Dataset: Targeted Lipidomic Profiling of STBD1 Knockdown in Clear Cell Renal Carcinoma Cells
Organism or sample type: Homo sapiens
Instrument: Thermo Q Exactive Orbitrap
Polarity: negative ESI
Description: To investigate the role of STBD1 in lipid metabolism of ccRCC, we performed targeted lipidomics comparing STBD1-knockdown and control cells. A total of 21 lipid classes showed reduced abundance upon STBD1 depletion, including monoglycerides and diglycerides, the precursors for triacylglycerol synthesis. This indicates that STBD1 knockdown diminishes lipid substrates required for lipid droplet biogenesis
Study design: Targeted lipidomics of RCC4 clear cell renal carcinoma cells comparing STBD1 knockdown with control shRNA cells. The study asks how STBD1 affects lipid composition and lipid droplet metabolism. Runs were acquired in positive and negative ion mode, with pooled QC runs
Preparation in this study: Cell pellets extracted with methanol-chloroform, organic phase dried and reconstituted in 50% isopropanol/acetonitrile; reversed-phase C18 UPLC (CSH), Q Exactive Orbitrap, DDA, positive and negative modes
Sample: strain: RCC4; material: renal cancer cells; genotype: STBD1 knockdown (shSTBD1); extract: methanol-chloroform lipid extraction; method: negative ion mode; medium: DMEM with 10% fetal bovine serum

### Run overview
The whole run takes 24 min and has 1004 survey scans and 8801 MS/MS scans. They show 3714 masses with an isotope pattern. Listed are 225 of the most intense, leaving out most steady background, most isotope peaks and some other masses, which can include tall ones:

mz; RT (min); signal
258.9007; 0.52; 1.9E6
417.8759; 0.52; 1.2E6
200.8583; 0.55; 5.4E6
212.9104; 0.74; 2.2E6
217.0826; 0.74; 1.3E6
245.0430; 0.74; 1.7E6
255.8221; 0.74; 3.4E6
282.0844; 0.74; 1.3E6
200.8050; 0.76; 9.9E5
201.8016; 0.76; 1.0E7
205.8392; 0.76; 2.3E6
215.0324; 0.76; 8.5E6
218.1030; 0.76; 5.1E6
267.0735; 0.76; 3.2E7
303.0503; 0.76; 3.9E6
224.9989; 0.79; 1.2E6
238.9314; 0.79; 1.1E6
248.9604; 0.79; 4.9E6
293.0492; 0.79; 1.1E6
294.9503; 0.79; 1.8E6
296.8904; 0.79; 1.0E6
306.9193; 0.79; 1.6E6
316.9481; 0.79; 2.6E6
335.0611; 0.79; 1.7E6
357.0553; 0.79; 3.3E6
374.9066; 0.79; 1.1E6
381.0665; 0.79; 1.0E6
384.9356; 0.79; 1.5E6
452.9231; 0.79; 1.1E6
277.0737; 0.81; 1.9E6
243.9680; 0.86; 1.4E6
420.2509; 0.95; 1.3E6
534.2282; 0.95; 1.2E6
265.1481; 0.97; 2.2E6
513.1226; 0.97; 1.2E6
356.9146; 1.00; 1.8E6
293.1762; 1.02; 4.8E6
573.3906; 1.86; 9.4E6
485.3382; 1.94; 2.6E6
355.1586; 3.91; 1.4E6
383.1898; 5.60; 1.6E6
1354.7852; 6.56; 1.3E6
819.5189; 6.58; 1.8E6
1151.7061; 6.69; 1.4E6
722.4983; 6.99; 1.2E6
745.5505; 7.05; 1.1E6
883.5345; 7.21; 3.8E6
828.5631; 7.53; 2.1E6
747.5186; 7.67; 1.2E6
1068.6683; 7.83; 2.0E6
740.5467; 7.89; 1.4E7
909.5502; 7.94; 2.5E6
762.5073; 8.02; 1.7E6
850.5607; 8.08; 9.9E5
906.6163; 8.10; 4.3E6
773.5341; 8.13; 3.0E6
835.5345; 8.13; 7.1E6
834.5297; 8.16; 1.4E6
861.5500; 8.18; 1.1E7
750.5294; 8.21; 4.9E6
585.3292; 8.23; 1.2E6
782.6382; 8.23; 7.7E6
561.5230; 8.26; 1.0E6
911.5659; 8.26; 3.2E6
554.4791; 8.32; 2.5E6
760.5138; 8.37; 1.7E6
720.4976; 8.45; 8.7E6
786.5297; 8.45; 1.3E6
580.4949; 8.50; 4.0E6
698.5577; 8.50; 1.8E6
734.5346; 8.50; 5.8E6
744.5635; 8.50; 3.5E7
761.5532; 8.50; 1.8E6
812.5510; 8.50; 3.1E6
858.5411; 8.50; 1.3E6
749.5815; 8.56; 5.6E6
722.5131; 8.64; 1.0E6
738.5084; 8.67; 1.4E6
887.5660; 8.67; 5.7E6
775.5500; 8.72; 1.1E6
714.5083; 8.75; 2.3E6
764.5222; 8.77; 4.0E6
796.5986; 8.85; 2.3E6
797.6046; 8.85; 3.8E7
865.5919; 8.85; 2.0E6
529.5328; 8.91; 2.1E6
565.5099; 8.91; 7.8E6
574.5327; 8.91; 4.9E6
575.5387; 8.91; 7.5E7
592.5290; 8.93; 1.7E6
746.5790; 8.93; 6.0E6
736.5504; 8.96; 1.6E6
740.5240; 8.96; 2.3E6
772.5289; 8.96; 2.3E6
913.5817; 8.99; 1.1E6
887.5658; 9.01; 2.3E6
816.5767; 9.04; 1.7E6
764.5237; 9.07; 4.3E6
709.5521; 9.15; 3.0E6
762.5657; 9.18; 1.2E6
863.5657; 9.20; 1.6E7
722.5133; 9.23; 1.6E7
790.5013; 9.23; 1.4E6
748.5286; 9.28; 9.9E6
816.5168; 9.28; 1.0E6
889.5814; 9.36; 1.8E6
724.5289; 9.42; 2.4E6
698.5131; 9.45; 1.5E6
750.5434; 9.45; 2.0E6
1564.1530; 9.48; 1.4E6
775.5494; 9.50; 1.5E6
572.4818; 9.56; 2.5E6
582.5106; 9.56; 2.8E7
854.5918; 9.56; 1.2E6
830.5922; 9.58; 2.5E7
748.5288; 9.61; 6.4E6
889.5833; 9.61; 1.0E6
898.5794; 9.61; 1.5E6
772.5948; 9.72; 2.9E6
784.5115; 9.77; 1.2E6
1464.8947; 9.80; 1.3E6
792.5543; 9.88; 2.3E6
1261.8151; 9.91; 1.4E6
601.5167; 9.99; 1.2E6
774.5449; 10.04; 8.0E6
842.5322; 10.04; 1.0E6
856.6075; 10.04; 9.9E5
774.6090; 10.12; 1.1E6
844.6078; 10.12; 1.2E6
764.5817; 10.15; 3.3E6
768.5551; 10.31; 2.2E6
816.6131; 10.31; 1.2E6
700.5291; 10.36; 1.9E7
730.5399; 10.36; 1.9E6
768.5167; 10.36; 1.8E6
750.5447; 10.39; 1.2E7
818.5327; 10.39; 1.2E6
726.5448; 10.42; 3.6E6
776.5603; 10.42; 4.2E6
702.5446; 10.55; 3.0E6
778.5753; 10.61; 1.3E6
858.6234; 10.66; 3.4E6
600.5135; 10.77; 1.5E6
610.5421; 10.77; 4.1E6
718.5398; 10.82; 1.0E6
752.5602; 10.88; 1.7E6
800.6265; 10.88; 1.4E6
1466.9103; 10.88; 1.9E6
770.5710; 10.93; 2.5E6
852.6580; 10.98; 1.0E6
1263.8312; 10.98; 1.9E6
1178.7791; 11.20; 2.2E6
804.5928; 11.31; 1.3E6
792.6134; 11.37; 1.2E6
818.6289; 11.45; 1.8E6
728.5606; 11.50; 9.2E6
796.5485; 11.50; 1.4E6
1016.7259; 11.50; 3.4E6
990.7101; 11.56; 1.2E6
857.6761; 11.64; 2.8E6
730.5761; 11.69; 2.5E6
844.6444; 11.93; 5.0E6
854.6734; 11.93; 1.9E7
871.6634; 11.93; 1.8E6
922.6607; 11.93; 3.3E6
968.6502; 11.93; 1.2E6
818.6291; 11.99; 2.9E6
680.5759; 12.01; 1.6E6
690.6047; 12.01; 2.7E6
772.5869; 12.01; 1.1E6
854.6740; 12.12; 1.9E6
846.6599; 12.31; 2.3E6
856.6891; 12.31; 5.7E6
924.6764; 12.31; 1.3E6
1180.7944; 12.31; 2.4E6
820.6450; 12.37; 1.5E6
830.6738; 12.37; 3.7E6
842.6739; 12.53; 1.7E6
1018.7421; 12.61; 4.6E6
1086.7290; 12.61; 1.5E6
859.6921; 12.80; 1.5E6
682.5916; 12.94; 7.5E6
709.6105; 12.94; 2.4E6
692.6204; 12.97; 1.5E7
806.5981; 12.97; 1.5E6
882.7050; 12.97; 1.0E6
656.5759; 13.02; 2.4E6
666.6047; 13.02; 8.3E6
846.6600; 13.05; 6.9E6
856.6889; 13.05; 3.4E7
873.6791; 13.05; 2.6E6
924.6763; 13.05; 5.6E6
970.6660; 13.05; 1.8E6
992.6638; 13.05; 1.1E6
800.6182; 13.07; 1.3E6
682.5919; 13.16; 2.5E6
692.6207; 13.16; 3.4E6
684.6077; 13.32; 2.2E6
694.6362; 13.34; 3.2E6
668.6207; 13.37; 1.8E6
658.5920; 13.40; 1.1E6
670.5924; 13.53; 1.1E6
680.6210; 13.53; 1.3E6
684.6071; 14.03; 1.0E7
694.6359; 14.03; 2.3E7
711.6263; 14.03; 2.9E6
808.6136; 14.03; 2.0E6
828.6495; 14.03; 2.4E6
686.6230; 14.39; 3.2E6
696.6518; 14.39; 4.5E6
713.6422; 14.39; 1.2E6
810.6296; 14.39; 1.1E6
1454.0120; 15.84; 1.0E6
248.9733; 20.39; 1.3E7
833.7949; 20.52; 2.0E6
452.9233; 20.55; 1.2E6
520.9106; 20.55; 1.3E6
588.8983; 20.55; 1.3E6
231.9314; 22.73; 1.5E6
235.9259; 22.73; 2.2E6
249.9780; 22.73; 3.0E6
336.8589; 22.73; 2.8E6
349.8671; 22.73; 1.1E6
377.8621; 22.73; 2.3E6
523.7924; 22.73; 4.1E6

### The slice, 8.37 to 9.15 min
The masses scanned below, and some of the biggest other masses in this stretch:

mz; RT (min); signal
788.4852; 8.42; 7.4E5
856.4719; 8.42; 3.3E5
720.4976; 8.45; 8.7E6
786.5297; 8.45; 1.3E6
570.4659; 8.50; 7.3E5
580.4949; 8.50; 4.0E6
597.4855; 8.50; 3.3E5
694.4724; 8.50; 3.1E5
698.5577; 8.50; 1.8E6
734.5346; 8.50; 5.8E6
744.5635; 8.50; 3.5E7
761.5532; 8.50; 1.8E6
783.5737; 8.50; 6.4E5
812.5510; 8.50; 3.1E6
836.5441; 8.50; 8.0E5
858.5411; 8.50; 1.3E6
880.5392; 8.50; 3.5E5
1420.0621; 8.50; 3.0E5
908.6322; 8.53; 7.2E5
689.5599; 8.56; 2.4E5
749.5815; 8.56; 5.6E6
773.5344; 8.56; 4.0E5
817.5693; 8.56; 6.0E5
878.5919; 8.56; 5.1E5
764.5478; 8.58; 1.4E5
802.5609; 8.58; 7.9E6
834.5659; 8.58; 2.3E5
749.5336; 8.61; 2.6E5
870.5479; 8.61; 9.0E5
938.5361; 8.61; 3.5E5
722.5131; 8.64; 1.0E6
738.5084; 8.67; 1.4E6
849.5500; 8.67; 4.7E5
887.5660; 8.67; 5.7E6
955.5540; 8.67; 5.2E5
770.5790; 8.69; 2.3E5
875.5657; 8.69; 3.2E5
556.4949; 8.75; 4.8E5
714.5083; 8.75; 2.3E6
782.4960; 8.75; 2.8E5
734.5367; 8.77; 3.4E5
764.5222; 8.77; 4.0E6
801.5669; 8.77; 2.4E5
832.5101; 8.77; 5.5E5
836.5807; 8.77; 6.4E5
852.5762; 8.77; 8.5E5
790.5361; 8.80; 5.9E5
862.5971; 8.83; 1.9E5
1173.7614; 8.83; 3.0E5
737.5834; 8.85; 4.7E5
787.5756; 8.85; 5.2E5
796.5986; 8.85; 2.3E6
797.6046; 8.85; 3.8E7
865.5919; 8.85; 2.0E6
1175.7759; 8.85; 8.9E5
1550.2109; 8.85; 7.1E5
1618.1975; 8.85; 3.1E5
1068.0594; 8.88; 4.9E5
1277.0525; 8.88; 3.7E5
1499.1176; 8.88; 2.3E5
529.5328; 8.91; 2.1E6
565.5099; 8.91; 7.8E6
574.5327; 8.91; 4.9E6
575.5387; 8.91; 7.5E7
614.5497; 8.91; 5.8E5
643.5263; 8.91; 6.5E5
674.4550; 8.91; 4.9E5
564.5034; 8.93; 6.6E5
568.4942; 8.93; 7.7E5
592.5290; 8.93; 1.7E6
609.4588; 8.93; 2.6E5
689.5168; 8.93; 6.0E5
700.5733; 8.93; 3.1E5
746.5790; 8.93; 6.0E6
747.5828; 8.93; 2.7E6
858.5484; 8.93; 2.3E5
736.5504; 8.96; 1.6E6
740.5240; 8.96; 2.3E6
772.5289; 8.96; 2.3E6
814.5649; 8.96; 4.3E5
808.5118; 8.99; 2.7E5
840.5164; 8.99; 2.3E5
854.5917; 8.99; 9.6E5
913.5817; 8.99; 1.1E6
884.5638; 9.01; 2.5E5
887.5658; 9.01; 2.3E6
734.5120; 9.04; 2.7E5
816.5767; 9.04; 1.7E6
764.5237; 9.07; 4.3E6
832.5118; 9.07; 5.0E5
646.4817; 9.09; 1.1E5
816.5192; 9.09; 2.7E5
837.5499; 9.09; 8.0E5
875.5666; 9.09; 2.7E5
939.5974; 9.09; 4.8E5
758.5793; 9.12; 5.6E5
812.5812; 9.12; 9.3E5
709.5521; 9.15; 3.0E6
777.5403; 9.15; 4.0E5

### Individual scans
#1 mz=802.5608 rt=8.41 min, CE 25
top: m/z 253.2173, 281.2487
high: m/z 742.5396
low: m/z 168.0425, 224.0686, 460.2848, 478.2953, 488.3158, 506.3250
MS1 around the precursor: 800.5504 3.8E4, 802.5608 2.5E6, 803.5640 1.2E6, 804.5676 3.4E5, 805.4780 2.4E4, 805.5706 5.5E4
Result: Fragments are those of a phosphatidylcholine. Mass fits PC 16:1_18:1, C42H80NO8P, as [M+HCOO]-. Double-bond positions are not determined.

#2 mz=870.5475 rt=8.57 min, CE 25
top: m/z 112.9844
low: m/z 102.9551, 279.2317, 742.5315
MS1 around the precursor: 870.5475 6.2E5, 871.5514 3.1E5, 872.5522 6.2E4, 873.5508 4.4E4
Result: Comes out with scan 1, and the two masses fit one molecule, C42H80NO8P, as [M+HCOO]- there and [M+HCOO+HCOONa]- here. That would make the ion C44H82NNaO12P-.

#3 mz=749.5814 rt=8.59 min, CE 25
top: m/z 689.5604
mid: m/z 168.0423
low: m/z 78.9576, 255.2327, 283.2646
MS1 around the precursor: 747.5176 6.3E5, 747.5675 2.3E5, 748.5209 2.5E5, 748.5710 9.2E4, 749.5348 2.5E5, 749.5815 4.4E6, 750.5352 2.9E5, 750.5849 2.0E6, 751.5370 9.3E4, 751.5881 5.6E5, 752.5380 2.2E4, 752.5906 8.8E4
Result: Assigned product ions: 689.5604 C38H78N2O6P-, 168.0423 C4H11NO4P-. sphingomyelin; SM 34:0;O2; C39H81N2O6P; [M+HCOO]-. Sum composition; the individual chains are not resolved.

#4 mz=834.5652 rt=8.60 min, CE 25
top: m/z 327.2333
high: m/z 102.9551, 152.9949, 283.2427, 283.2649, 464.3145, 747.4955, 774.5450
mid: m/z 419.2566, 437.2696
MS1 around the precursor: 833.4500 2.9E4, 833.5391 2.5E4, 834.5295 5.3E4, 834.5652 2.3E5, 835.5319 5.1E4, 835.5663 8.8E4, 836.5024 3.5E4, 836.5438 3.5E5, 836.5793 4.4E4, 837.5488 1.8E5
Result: Neutral losses: C2H4O2 to 774.5450. Assigned product ions: 774.5450 C45H77NO7P-, 327.2333 C22H31O2-, 283.2649 C18H35O2-, 283.2427 C21H31-. Probably PC O-38:7, C46H80NO7P, as [M+HCOO]-. (p = 0.73)

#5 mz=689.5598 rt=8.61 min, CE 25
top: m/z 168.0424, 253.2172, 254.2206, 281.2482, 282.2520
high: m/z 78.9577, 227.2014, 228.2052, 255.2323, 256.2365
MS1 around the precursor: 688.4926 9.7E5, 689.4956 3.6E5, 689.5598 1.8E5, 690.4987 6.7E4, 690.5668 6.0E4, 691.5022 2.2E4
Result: Elutes with scan 3, which has this ion among its fragments, so it may be a piece formed before the scan. Going by this scan only: Assigned ions: 281.2482 C18H33O2-, 255.2323 C16H31O2-, 253.2172 C16H29O2-, 227.2014 C14H27O2-, 168.0424 C4H11NO4P-. Likely formula C38H79N2O6P ([M-H]-, ion C38H78N2O6P-). (p = 0.76) The spectrum may be mixed.

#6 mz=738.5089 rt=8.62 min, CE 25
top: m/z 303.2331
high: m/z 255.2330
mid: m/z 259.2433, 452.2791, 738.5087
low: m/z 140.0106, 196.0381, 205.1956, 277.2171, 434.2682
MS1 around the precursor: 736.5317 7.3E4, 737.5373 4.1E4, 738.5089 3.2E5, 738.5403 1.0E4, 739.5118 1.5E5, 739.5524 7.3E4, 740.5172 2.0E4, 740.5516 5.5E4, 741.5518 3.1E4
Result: Assigned ions: 452.2791 C21H43NO7P-, 303.2331 C20H31O2-, 259.2433 C19H31-, 255.2330 C16H31O2-. Lipid: PE 16:0_20:4 (C41H74NO8P, [M-H]-). Double-bond positions are not determined.

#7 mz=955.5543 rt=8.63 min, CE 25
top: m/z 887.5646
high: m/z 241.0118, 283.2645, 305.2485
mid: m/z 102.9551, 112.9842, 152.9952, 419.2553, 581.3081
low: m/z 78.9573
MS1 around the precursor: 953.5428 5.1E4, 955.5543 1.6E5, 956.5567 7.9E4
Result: [M-H+HCOONa]- of PI 38:3, C47H85O13P. This ion alone may not settle the call. (p = 0.91)

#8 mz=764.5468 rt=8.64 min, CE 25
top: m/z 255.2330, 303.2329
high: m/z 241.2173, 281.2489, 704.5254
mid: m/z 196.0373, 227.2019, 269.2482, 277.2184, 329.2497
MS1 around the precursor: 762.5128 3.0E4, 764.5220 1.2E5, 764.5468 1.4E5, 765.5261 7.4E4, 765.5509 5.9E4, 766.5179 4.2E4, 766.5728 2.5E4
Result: Assigned ions: 704.5254 C38H75NO8P-, 303.2329 C20H31O2-, 281.2489 C18H33O2-, 255.2330 C16H31O2-, 241.2173 C15H29O2-, 227.2019 C14H27O2-. PC 15:0_16:0, C39H78NO8P, [M+HCOO]-; phosphatidylcholine by its class-specific fragments. Branching and the place of the chain on the backbone are not determined.

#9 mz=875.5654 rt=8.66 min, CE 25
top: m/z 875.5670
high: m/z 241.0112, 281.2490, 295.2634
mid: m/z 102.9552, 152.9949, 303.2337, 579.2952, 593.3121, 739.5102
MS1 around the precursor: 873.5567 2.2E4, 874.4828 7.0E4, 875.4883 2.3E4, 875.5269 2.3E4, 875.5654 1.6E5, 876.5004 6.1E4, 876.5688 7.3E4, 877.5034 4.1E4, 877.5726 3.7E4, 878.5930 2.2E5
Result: Fragments: 295.2634 C19H35O2-, 281.2490 C18H33O2-. [M-H]- of PI 18:1_19:1, C46H85O13P (rule-based lipid annotation).

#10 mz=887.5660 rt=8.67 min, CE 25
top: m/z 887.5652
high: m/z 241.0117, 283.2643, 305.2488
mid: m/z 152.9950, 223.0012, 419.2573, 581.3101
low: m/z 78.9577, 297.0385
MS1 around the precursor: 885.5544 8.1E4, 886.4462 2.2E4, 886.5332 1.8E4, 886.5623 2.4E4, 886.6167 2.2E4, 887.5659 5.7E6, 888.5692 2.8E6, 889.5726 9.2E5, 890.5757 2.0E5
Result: Comes out with scan 7, and the two masses fit one molecule, C47H85O13P, as [M-H+HCOONa]- there and [M-H]- here. Fragment formulas: 305.2488 C20H33O2-, 283.2643 C18H35O2-, 241.0117 C6H10O8P-. Lipid: PI 18:0_20:3 (C47H85O13P, [M-H]-).

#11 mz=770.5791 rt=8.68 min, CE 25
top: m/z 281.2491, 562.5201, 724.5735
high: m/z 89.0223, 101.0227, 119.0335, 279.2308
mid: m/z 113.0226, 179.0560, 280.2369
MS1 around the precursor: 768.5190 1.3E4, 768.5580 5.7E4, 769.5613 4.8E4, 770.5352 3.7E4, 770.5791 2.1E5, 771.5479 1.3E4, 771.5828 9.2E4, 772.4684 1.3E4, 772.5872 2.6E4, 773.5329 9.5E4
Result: Fragment formulas: 562.5201 C36H68NO3-, 281.2491 C18H33O2-. Ion formula C43H80NO10-; adduct and structure open. (p = 0.97) Likely class: Sphingolipids.

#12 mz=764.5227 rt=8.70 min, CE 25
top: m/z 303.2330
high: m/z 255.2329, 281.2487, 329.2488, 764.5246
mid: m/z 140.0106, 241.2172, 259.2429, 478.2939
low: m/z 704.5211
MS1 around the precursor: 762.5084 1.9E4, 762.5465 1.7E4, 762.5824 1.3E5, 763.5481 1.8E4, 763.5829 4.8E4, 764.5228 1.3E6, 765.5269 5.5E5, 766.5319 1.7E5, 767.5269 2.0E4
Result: Peaks explained: 329.2488 C22H33O2-, 303.2330 C20H31O2-, 281.2487 C18H33O2-, 259.2429 C19H31-, 255.2329 C16H31O2-, 241.2172 C15H29O2-. PE 38:5, C43H76NO8P, [M-H]-; phosphatidylethanolamine by its class-specific fragments. Only the total of carbons and double bonds is known.

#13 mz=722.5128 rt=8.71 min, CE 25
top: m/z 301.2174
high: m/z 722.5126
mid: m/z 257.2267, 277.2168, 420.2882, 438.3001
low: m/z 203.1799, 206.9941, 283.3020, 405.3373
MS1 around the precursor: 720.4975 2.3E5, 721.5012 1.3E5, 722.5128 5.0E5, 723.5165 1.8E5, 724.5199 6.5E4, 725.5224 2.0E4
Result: Fragment formulas: 438.3001 C21H45NO6P-, 301.2174 C20H29O2-. Likely formula C41H74NO7P ([M-H]-, ion C41H73NO7P-). (p = 0.99) Likely class: Glycerophospholipids.

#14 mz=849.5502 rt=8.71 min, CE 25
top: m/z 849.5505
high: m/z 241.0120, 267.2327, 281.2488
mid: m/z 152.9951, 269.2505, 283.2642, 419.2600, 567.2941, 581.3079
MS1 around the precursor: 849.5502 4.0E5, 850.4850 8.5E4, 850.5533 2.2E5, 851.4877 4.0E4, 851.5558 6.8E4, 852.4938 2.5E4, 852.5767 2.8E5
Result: Fragments: 283.2642 C18H35O2-, 281.2488 C18H33O2-, 267.2327 C17H31O2-, 241.0120 C6H10O8P-. Lipid: PI 17:1_18:0 (C44H83O13P, [M-H]-).

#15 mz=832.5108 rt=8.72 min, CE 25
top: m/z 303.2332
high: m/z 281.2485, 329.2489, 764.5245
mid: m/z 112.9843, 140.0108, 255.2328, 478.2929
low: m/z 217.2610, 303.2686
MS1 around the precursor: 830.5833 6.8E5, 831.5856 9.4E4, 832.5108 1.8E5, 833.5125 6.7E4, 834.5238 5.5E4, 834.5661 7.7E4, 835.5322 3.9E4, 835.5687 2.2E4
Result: Comes out with scan 12, and together they fit one molecule, C43H76NO8P, as [M-H]- there and [M-H+HCOONa]- here. Probably PE 38:5, C43H76NO8P, as [M-H+HCOONa]-. This ion alone may not settle the call. (p = 0.89)

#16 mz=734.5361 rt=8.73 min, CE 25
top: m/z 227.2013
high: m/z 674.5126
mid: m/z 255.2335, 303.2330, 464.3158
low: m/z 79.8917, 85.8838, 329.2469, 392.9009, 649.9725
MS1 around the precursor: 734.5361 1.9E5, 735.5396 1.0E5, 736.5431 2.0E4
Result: Fragments: 674.5126 C37H73NO7P-, 303.2330 C20H31O2-, 255.2335 C16H31O2-, 227.2013 C14H27O2-. A weak lead: PC O-30:1, C38H76NO7P, [M+HCOO]-. (p = 0.53)

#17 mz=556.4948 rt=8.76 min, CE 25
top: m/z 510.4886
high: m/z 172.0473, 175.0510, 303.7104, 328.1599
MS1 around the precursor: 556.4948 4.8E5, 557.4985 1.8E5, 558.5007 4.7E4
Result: Ion formula C33H66NO5-; adduct and structure open. (p = 0.98) Likely class: Sphingolipids.

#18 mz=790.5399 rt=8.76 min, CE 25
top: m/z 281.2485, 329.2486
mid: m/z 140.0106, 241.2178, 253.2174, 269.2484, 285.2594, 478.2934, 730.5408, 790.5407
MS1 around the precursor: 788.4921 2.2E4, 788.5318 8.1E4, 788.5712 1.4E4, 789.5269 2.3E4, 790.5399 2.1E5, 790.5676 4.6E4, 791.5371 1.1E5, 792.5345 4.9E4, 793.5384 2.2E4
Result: Assigned product ions: 329.2486 C22H33O2-, 281.2485 C18H33O2-, 253.2174 C16H29O2-, 241.2178 C15H29O2-. Fragments are those of a phosphatidylethanolamine. Mass fits PE 18:1_22:5, C45H78NO8P, as [M-H]-.

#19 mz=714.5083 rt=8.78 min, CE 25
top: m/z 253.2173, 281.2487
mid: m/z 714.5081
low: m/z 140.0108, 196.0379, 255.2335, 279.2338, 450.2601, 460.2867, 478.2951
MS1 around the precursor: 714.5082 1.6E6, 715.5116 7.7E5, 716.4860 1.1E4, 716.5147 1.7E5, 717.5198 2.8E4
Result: Fragments: 478.2951 C23H45NO7P-, 281.2487 C18H33O2-, 253.2173 C16H29O2-. phosphatidylethanolamine; PE 16:1_18:1; C39H74NO8P; [M-H]-.

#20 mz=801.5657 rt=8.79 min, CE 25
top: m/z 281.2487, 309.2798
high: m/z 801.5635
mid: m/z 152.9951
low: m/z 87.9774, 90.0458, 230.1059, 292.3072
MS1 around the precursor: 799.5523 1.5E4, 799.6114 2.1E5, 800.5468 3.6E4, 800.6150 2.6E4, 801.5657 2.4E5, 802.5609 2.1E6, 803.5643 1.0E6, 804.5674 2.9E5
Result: Level 3: PG 18:1_20:1 | C44H83O10P | [M-H]-.

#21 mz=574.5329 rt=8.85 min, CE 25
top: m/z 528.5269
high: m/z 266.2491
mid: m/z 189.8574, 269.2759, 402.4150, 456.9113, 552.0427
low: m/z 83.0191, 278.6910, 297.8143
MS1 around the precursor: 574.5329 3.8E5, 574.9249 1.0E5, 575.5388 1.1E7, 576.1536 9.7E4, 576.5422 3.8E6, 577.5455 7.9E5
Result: Neutral losses: CH2O2 to 528.5269. Formula: undetermined. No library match.

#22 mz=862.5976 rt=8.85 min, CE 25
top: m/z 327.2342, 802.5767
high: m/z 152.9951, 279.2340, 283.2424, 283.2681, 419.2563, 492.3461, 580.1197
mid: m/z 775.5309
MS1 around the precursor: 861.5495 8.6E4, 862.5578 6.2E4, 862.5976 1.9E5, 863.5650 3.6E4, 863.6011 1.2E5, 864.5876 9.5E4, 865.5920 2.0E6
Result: Neutral losses: C2H4O2 to 802.5767. Fragments: 802.5767 C47H81NO7P-, 492.3461 C25H51NO6P-, 283.2424 C21H31-. A weak lead: PC O-40:7, C48H84NO7P, [M+HCOO]-. (p = 0.60)

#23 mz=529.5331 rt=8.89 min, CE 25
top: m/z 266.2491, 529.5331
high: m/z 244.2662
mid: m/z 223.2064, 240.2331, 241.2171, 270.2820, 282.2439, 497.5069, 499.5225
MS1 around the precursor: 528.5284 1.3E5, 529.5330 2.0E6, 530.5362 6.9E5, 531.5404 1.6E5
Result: Neutral losses: CH2O to 499.5225, CH4O to 497.5069. Formula: undetermined. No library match.

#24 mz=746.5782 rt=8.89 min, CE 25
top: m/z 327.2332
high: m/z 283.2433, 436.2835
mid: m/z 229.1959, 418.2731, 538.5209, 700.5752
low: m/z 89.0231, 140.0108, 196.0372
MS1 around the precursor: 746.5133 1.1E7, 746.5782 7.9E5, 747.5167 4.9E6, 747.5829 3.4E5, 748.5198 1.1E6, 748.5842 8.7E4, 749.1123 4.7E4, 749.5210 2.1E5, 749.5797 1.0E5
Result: Fragments: 538.5209 C34H68NO3-, 327.2332 C22H31O2-, 283.2433 C21H31-. Best ion formula, uncertain: C41H80NO10-. (p = 0.69) The spectrum may be mixed.

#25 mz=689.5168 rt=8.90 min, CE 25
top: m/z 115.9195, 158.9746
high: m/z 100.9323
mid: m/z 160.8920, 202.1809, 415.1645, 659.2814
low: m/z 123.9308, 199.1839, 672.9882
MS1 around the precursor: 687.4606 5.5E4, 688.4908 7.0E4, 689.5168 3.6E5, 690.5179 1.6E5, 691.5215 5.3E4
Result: Likely inorganic or metal-containing ion. (p = 0.80)

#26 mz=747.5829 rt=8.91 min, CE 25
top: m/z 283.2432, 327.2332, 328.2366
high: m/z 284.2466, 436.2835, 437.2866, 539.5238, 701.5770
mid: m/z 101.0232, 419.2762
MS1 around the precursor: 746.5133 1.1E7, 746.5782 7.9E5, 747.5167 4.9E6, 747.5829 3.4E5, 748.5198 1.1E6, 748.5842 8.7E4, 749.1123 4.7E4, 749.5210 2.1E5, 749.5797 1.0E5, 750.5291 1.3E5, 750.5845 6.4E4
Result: Ion formula C41H80NO10-; adduct and structure open. The selected precursor is its M+1 isotope peak. The spectrum may be mixed.

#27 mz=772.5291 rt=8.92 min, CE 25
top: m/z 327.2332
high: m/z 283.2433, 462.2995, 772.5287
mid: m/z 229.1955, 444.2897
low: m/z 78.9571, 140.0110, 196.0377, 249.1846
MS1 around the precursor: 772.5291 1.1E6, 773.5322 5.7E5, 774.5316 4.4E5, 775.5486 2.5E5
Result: Assigned product ions: 462.2995 C23H45NO6P-, 444.2897 C23H43NO5P-, 327.2332 C22H31O2-, 283.2433 C21H31-. Likely formula C45H76NO7P ([M-H]-, ion C45H75NO7P-). (p = 0.99)

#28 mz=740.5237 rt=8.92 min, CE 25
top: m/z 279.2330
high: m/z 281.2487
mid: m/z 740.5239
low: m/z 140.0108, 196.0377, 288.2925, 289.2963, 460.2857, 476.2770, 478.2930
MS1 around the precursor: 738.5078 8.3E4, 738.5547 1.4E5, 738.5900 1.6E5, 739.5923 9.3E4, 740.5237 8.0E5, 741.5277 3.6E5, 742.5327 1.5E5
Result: Peaks explained: 478.2930 C23H45NO7P-, 281.2487 C18H33O2-, 279.2330 C18H31O2-. [M-H]- of PE 18:1_18:2, C41H76NO8P (rule-based lipid annotation).

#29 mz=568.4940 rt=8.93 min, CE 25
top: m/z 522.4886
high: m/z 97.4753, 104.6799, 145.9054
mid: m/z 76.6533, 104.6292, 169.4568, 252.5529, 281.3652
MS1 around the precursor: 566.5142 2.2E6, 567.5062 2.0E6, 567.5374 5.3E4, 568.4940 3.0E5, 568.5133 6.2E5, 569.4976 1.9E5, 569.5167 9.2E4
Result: Neutral losses: CH2O2 to 522.4886. Best ion formula, uncertain: C34H66NO5-. A better scan would help confirm this. Much of the strong signal is not assigned to this ion. The spectrum may be mixed.

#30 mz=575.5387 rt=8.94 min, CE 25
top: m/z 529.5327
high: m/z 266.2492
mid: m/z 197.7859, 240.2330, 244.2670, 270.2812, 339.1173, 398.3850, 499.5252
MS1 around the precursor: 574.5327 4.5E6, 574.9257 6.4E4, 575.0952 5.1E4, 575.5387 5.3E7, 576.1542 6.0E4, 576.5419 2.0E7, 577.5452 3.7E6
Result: Neutral losses: CH2O2 to 529.5327. Candidate ion formulas, none certain: C33H71N2O5-, score 0.16. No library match.

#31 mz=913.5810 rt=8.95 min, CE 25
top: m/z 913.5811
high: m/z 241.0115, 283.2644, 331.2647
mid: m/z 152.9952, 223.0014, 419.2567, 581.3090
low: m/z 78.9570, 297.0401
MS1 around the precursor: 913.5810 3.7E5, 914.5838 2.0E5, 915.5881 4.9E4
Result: Fragment formulas: 581.3090 C27H50O11P-, 331.2647 C22H35O2-, 283.2644 C18H35O2-, 241.0115 C6H10O8P-. phosphatidylinositol; PI 18:0_22:4; C49H87O13P; [M-H]-. Double-bond positions are not determined.

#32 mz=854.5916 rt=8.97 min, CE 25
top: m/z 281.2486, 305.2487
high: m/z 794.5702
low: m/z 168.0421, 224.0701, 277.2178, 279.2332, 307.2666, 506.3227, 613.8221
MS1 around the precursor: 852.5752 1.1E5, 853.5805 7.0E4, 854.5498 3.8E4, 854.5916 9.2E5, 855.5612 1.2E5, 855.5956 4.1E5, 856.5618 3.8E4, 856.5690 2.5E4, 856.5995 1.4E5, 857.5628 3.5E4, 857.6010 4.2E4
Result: Peaks explained: 794.5702 C45H81NO8P-, 305.2487 C20H33O2-, 281.2486 C18H33O2-. [M+HCOO]- of PC 18:1_20:3, C46H84NO8P (rule-based lipid annotation).

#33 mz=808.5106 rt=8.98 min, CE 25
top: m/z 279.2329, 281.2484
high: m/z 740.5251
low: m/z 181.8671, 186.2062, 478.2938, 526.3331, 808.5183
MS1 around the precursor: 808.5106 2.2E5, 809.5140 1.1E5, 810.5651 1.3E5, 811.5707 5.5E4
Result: Appears at about the same time as scan 28, and the two masses fit one molecule, C41H76NO8P, as [M-H]- there and [M-H+HCOONa]- here. A weak lead: PE 36:3, C41H76NO8P, [M-H+HCOONa]-. This ion alone may not settle the call. (p = 0.67)

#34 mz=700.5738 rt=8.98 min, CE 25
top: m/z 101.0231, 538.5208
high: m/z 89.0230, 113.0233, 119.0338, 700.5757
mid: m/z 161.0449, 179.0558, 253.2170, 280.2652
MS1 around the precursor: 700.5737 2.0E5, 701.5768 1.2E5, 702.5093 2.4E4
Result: Appears at about the same time as scan 24, and the two masses fit one molecule, C40H79NO8, as [M+HCOO]- there and [M-H]- here. So this ion is probably C40H78NO8-.

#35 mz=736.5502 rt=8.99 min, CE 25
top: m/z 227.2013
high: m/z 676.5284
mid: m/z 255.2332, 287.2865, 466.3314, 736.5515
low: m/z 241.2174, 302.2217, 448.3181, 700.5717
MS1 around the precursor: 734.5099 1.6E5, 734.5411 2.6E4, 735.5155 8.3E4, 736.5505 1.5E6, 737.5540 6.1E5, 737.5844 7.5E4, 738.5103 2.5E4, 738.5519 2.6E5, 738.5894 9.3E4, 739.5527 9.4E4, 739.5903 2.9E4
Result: Comes out with scan 24, and the two masses fit one molecule, C40H79NO8, as [M+HCOO]- there and [M+Cl]- here. Without that clue: Neutral losses: C2H4O2 to 676.5284. Assigned product ions: 676.5284 C37H75NO7P-, 466.3314 C23H49NO6P-, 255.2332 C16H31O2-, 227.2013 C14H27O2-. Probably PC O-30:0, C38H78NO7P, as [M+HCOO]-. (p = 0.71)

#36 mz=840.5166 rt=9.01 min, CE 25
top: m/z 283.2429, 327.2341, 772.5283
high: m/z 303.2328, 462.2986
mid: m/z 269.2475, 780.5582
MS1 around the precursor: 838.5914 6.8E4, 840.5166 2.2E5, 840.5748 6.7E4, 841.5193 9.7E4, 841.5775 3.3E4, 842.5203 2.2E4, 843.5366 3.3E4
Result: Elutes with scan 27, and the two masses fit one molecule, C45H76NO7P, as [M-H]- there and [M-H+HCOONa]- here. Probably PE O-40:8, C45H76NO7P, as [M-H+HCOONa]-. This ion alone may not settle the call. (p = 0.87)

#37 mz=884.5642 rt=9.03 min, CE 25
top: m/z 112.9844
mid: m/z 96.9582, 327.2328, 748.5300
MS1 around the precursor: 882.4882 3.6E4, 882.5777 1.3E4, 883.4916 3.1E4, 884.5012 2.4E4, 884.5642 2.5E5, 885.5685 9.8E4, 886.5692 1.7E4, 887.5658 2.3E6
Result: Ion formula C45H84NNaO12P-; adduct and structure open. This ion alone may not settle the call.

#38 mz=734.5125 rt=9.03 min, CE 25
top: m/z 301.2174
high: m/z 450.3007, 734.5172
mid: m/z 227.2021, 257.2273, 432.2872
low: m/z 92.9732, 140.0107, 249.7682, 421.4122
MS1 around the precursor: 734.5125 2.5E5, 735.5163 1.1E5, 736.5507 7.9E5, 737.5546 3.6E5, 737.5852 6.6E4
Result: Assigned ions: 301.2174 C20H29O2-, 257.2273 C19H29-. Best ion formula, uncertain: C42H73NO7P-.

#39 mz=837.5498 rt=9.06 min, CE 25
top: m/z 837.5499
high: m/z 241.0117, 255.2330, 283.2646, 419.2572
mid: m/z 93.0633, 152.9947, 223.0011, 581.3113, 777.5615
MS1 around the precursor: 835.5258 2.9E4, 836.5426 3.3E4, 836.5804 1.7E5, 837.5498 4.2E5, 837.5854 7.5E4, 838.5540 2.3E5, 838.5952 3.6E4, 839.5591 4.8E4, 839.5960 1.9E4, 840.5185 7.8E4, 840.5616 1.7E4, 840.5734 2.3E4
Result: Assigned product ions: 283.2646 C18H35O2-, 241.0117 C6H10O8P-. Level 3: PI 16:0_18:0 | C43H83O13P | [M-H]-. Branching and the place of the chain on the backbone are not determined.

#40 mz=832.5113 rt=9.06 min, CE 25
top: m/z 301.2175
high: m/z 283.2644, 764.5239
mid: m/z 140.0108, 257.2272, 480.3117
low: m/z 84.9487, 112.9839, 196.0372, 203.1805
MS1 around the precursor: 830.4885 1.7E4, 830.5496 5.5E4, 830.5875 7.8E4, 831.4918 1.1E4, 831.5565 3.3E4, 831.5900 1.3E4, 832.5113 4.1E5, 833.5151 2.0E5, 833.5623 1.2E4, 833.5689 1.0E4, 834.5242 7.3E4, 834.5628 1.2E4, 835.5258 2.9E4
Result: [M-H+HCOONa]- of PE 38:5, C43H76NO8P. This ion alone may not settle the call. (p = 0.90)

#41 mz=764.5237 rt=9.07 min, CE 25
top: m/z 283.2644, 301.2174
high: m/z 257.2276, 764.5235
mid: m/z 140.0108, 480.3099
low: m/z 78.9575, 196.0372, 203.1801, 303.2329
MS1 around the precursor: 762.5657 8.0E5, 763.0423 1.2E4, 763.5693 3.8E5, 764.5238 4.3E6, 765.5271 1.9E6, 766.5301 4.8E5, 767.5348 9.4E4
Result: Comes out with scan 40, and together they fit one molecule, C43H76NO8P, as [M-H+HCOONa]- there and [M-H]- here. Assigned product ions: 301.2174 C20H29O2-, 283.2644 C18H35O2-. Lipid: PE 18:0_20:5 (C43H76NO8P, [M-H]-).

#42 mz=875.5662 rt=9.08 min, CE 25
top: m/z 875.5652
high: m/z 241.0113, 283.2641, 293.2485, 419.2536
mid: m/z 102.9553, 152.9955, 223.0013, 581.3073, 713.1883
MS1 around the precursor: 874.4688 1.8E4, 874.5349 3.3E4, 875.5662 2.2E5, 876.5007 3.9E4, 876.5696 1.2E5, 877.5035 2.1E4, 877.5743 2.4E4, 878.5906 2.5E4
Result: Lipid: PI 18:0_19:2 (C46H85O13P, [M-H]-). Chain lengths come from the fragments; sn-positions and double-bond positions are open.

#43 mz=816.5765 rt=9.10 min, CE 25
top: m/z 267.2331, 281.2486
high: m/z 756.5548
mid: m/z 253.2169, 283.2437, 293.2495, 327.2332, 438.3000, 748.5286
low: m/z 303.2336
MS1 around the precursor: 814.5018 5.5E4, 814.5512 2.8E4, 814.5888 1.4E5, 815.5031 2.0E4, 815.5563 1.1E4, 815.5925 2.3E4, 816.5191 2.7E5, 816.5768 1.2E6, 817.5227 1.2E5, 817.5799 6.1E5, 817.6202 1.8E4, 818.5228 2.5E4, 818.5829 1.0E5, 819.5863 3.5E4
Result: Peaks explained: 756.5548 C42H79NO8P-, 327.2332 C22H31O2-, 281.2486 C18H33O2-, 267.2331 C17H31O2-. PC 17:1_18:1, C43H82NO8P, [M+HCOO]-; phosphatidylcholine by its class-specific fragments. Chain lengths come from the fragments; sn-positions and double-bond positions are open.

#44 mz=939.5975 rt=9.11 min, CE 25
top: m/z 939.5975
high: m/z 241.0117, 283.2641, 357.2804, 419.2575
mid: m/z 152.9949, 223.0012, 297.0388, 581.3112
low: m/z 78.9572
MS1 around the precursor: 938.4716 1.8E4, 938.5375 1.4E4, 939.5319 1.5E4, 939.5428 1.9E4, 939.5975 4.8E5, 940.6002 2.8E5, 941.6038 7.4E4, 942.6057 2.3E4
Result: Assigned ions: 581.3112 C27H50O11P-, 419.2575 C21H40O6P-, 357.2804 C24H37O2-, 283.2641 C18H35O2-, 241.0117 C6H10O8P-, 152.9949 C3H6O5P-. The fragments point to phosphatidylinositol: PI 18:0_24:5, C51H89O13P, [M-H]-.

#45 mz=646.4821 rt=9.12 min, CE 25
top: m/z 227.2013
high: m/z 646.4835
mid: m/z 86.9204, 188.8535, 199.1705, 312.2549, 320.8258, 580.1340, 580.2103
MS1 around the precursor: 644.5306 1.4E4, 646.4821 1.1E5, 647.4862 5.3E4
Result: Assigned product ions: 312.2549 C18H34NO3-, 227.2013 C14H27O2-, 199.1705 C12H23O2-. Probably PE O-30:1, C35H70NO7P, as [M-H]-. (p = 0.74)

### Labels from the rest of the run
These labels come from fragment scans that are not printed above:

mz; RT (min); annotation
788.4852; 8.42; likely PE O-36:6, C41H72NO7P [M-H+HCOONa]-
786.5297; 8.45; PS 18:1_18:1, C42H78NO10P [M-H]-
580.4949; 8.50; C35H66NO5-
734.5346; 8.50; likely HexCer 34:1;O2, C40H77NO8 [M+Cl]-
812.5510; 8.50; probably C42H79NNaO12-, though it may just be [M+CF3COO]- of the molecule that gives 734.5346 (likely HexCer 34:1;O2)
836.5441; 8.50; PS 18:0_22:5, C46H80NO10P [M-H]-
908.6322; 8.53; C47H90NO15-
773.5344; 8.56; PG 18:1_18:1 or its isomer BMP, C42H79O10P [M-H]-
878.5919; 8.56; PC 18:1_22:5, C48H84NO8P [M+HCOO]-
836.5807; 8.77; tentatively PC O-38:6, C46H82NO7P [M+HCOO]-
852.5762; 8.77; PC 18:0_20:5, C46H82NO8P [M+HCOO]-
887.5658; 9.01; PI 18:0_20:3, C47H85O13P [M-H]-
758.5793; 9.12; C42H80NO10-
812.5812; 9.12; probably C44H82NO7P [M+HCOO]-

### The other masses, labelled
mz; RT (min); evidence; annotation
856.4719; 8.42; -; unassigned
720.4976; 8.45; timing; probably [M-H]- of the molecule that gives 788.4852 (likely PE O-36:6)
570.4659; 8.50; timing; probably [M+Cl]- of the molecule that gives 580.4949 (C34H65NO3)
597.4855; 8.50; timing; probably [M+NO3]- of the molecule that gives 580.4949 (C34H65NO3)
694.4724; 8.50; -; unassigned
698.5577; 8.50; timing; probably [M-H]- of the molecule that gives 734.5346 (likely HexCer 34:1;O2)
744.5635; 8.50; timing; probably [M+HCOO]- of the molecule that gives 734.5346 (likely HexCer 34:1;O2)
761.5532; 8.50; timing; probably [M+NO3]- of the molecule that gives 734.5346 (likely HexCer 34:1;O2)
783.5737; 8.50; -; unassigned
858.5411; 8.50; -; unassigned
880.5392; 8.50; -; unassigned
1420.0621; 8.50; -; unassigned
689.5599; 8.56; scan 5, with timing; C38H78N2O6P-, probably an in-source fragment of the molecule that gives 749.5815 (SM 34:0;O2)
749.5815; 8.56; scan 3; SM 34:0;O2, C39H81N2O6P [M+HCOO]-
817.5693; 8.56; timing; probably [M+HCOO+HCOONa]- of the molecule that gives 749.5815 (SM 34:0;O2)
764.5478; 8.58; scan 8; PC 15:0_16:0, C39H78NO8P [M+HCOO]-
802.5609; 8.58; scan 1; PC 16:1_18:1, C42H80NO8P [M+HCOO]-
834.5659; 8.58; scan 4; likely PC O-38:7, C46H80NO7P [M+HCOO]-
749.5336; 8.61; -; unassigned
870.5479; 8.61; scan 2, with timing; probably [M+HCOO+HCOONa]- of the molecule that gives 802.5609 (PC 16:1_18:1)
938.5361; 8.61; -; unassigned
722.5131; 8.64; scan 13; probably C41H74NO7P [M-H]-
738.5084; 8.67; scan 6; PE 16:0_20:4, C41H74NO8P [M-H]-
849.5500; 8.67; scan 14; PI 17:1_18:0, C44H83O13P [M-H]-
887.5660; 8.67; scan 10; PI 18:0_20:3, C47H85O13P [M-H]-
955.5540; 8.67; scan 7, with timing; probably [M-H+HCOONa]- of the molecule that gives 887.5660 (PI 18:0_20:3)
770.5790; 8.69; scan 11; C43H80NO10-
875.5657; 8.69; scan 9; PI 18:1_19:1, C46H85O13P [M-H]-
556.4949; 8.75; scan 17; C33H66NO5-
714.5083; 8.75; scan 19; PE 16:1_18:1, C39H74NO8P [M-H]-
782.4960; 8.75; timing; probably [M-H+HCOONa]- of the molecule that gives 714.5083 (PE 16:1_18:1)
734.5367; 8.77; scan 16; tentatively PC O-30:1, C38H76NO7P [M+HCOO]-
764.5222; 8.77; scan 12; PE 38:5, C43H76NO8P [M-H]-
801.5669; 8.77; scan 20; PG 18:1_20:1 or its isomer BMP, C44H83O10P [M-H]-
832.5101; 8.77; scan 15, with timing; probably [M-H+HCOONa]- of the molecule that gives 764.5222 (PE 38:5)
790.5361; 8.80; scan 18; PE 18:1_22:5, C45H78NO8P [M-H]-
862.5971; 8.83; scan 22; tentatively PC O-40:7, C48H84NO7P [M+HCOO]-
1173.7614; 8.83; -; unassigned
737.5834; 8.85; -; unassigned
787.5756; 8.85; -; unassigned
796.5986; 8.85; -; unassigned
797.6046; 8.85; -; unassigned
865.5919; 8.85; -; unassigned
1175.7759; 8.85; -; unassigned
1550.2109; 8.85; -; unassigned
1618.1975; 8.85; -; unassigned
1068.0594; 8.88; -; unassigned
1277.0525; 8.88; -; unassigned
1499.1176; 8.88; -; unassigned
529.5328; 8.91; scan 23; unassigned
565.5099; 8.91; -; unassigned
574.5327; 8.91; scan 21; unassigned
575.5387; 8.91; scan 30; unassigned
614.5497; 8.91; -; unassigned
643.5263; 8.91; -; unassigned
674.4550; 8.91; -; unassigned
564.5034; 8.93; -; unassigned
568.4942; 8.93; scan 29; tentatively C34H66NO5- (the spectrum may be mixed)
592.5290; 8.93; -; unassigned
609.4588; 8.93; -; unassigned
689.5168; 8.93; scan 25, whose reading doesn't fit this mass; unassigned
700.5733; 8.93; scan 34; probably C40H79NO8 [M-H]-
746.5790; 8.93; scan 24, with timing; probably [M+HCOO]- of the molecule that gives 700.5733 (C40H79NO8)
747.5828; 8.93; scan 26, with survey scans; probably an isotope peak of 746.5790
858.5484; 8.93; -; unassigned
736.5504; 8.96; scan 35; likely PC O-30:0, C38H78NO7P [M+HCOO]-
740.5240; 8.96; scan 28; PE 18:1_18:2, C41H76NO8P [M-H]-
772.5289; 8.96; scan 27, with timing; probably [M-H]- of the molecule that gives 840.5164 (likely PE O-40:8)
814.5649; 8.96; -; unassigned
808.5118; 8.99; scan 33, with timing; probably [M-H+HCOONa]- of the molecule that gives 740.5240 (PE 18:1_18:2)
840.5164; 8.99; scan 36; likely PE O-40:8, C45H76NO7P [M-H+HCOONa]-
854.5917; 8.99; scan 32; PC 18:1_20:3, C46H84NO8P [M+HCOO]-
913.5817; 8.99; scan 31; PI 18:0_22:4, C49H87O13P [M-H]-
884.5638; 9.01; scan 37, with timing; probably [M+HCOO+HCOONa]- of the molecule that gives 816.5767 (PC 17:1_18:1)
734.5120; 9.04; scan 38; tentatively C42H73NO7P-
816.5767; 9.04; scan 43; PC 17:1_18:1, C43H82NO8P [M+HCOO]-
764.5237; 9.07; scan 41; PE 18:0_20:5, C43H76NO8P [M-H]-
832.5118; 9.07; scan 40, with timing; probably [M-H+HCOONa]- of the molecule that gives 764.5237 (PE 18:0_20:5)
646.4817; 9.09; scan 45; likely PE O-30:1, C35H70NO7P [M-H]-
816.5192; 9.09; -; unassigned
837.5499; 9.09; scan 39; PI 16:0_18:0, C43H83O13P [M-H]-
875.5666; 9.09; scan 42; PI 18:0_19:2, C46H85O13P [M-H]-
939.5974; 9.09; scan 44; PI 18:0_24:5, C51H89O13P [M-H]-
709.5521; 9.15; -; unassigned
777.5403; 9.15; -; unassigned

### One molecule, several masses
- At 8.42 min, 2 masses probably come from one molecule, likely PE O-36:6 (C41H72NO7P): 788.4852 [M-H+HCOONa]- and 720.4976 [M-H]-.
- At 8.50 min, 4 masses probably come from one molecule, likely HexCer 34:1;O2 (C40H77NO8): 734.5346 [M+Cl]-, 698.5577 [M-H]-, 744.5635 [M+HCOO]- and 761.5532 [M+NO3]-.
- At 8.50 min, 3 masses probably come from one molecule, C34H65NO3: 580.4949 [M+HCOO]-, 570.4659 [M+Cl]- and 597.4855 [M+NO3]-.
- At 8.56 min, 3 masses probably come from one molecule, SM 34:0;O2 (C39H81N2O6P): 749.5815 [M+HCOO]-, 817.5693 [M+HCOO+HCOONa]- and 689.5599 fragment.
- At 8.58 min, 2 masses probably come from one molecule, PC 16:1_18:1 (C42H80NO8P): 802.5609 [M+HCOO]- and 870.5479 [M+HCOO+HCOONa]-.
- At 8.67 min, 2 masses probably come from one molecule, PI 18:0_20:3 (C47H85O13P): 887.5660 [M-H]- and 955.5540 [M-H+HCOONa]-.
- At 8.75 min, 2 masses probably come from one molecule, PE 16:1_18:1 (C39H74NO8P): 714.5083 [M-H]- and 782.4960 [M-H+HCOONa]-.
- At 8.77 min, 2 masses probably come from one molecule, PE 38:5 (C43H76NO8P): 764.5222 [M-H]- and 832.5101 [M-H+HCOONa]-.
- At 8.93 min, 2 masses probably come from one molecule, C40H79NO8: 700.5733 [M-H]- and 746.5790 [M+HCOO]-.
- At 8.96 min, 2 masses probably come from one molecule, PE 18:1_18:2 (C41H76NO8P): 740.5240 [M-H]- and 808.5118 [M-H+HCOONa]-.
- At 8.99 min, 2 masses probably come from one molecule, likely PE O-40:8 (C45H76NO7P): 840.5164 [M-H+HCOONa]- and 772.5289 [M-H]-.
- At 9.04 min, 2 masses probably come from one molecule, PC 17:1_18:1 (C43H82NO8P): 816.5767 [M+HCOO]- and 884.5638 [M+HCOO+HCOONa]-.
- At 9.07 min, 2 masses probably come from one molecule, PE 18:0_20:5 (C43H76NO8P): 764.5237 [M-H]- and 832.5118 [M-H+HCOONa]-.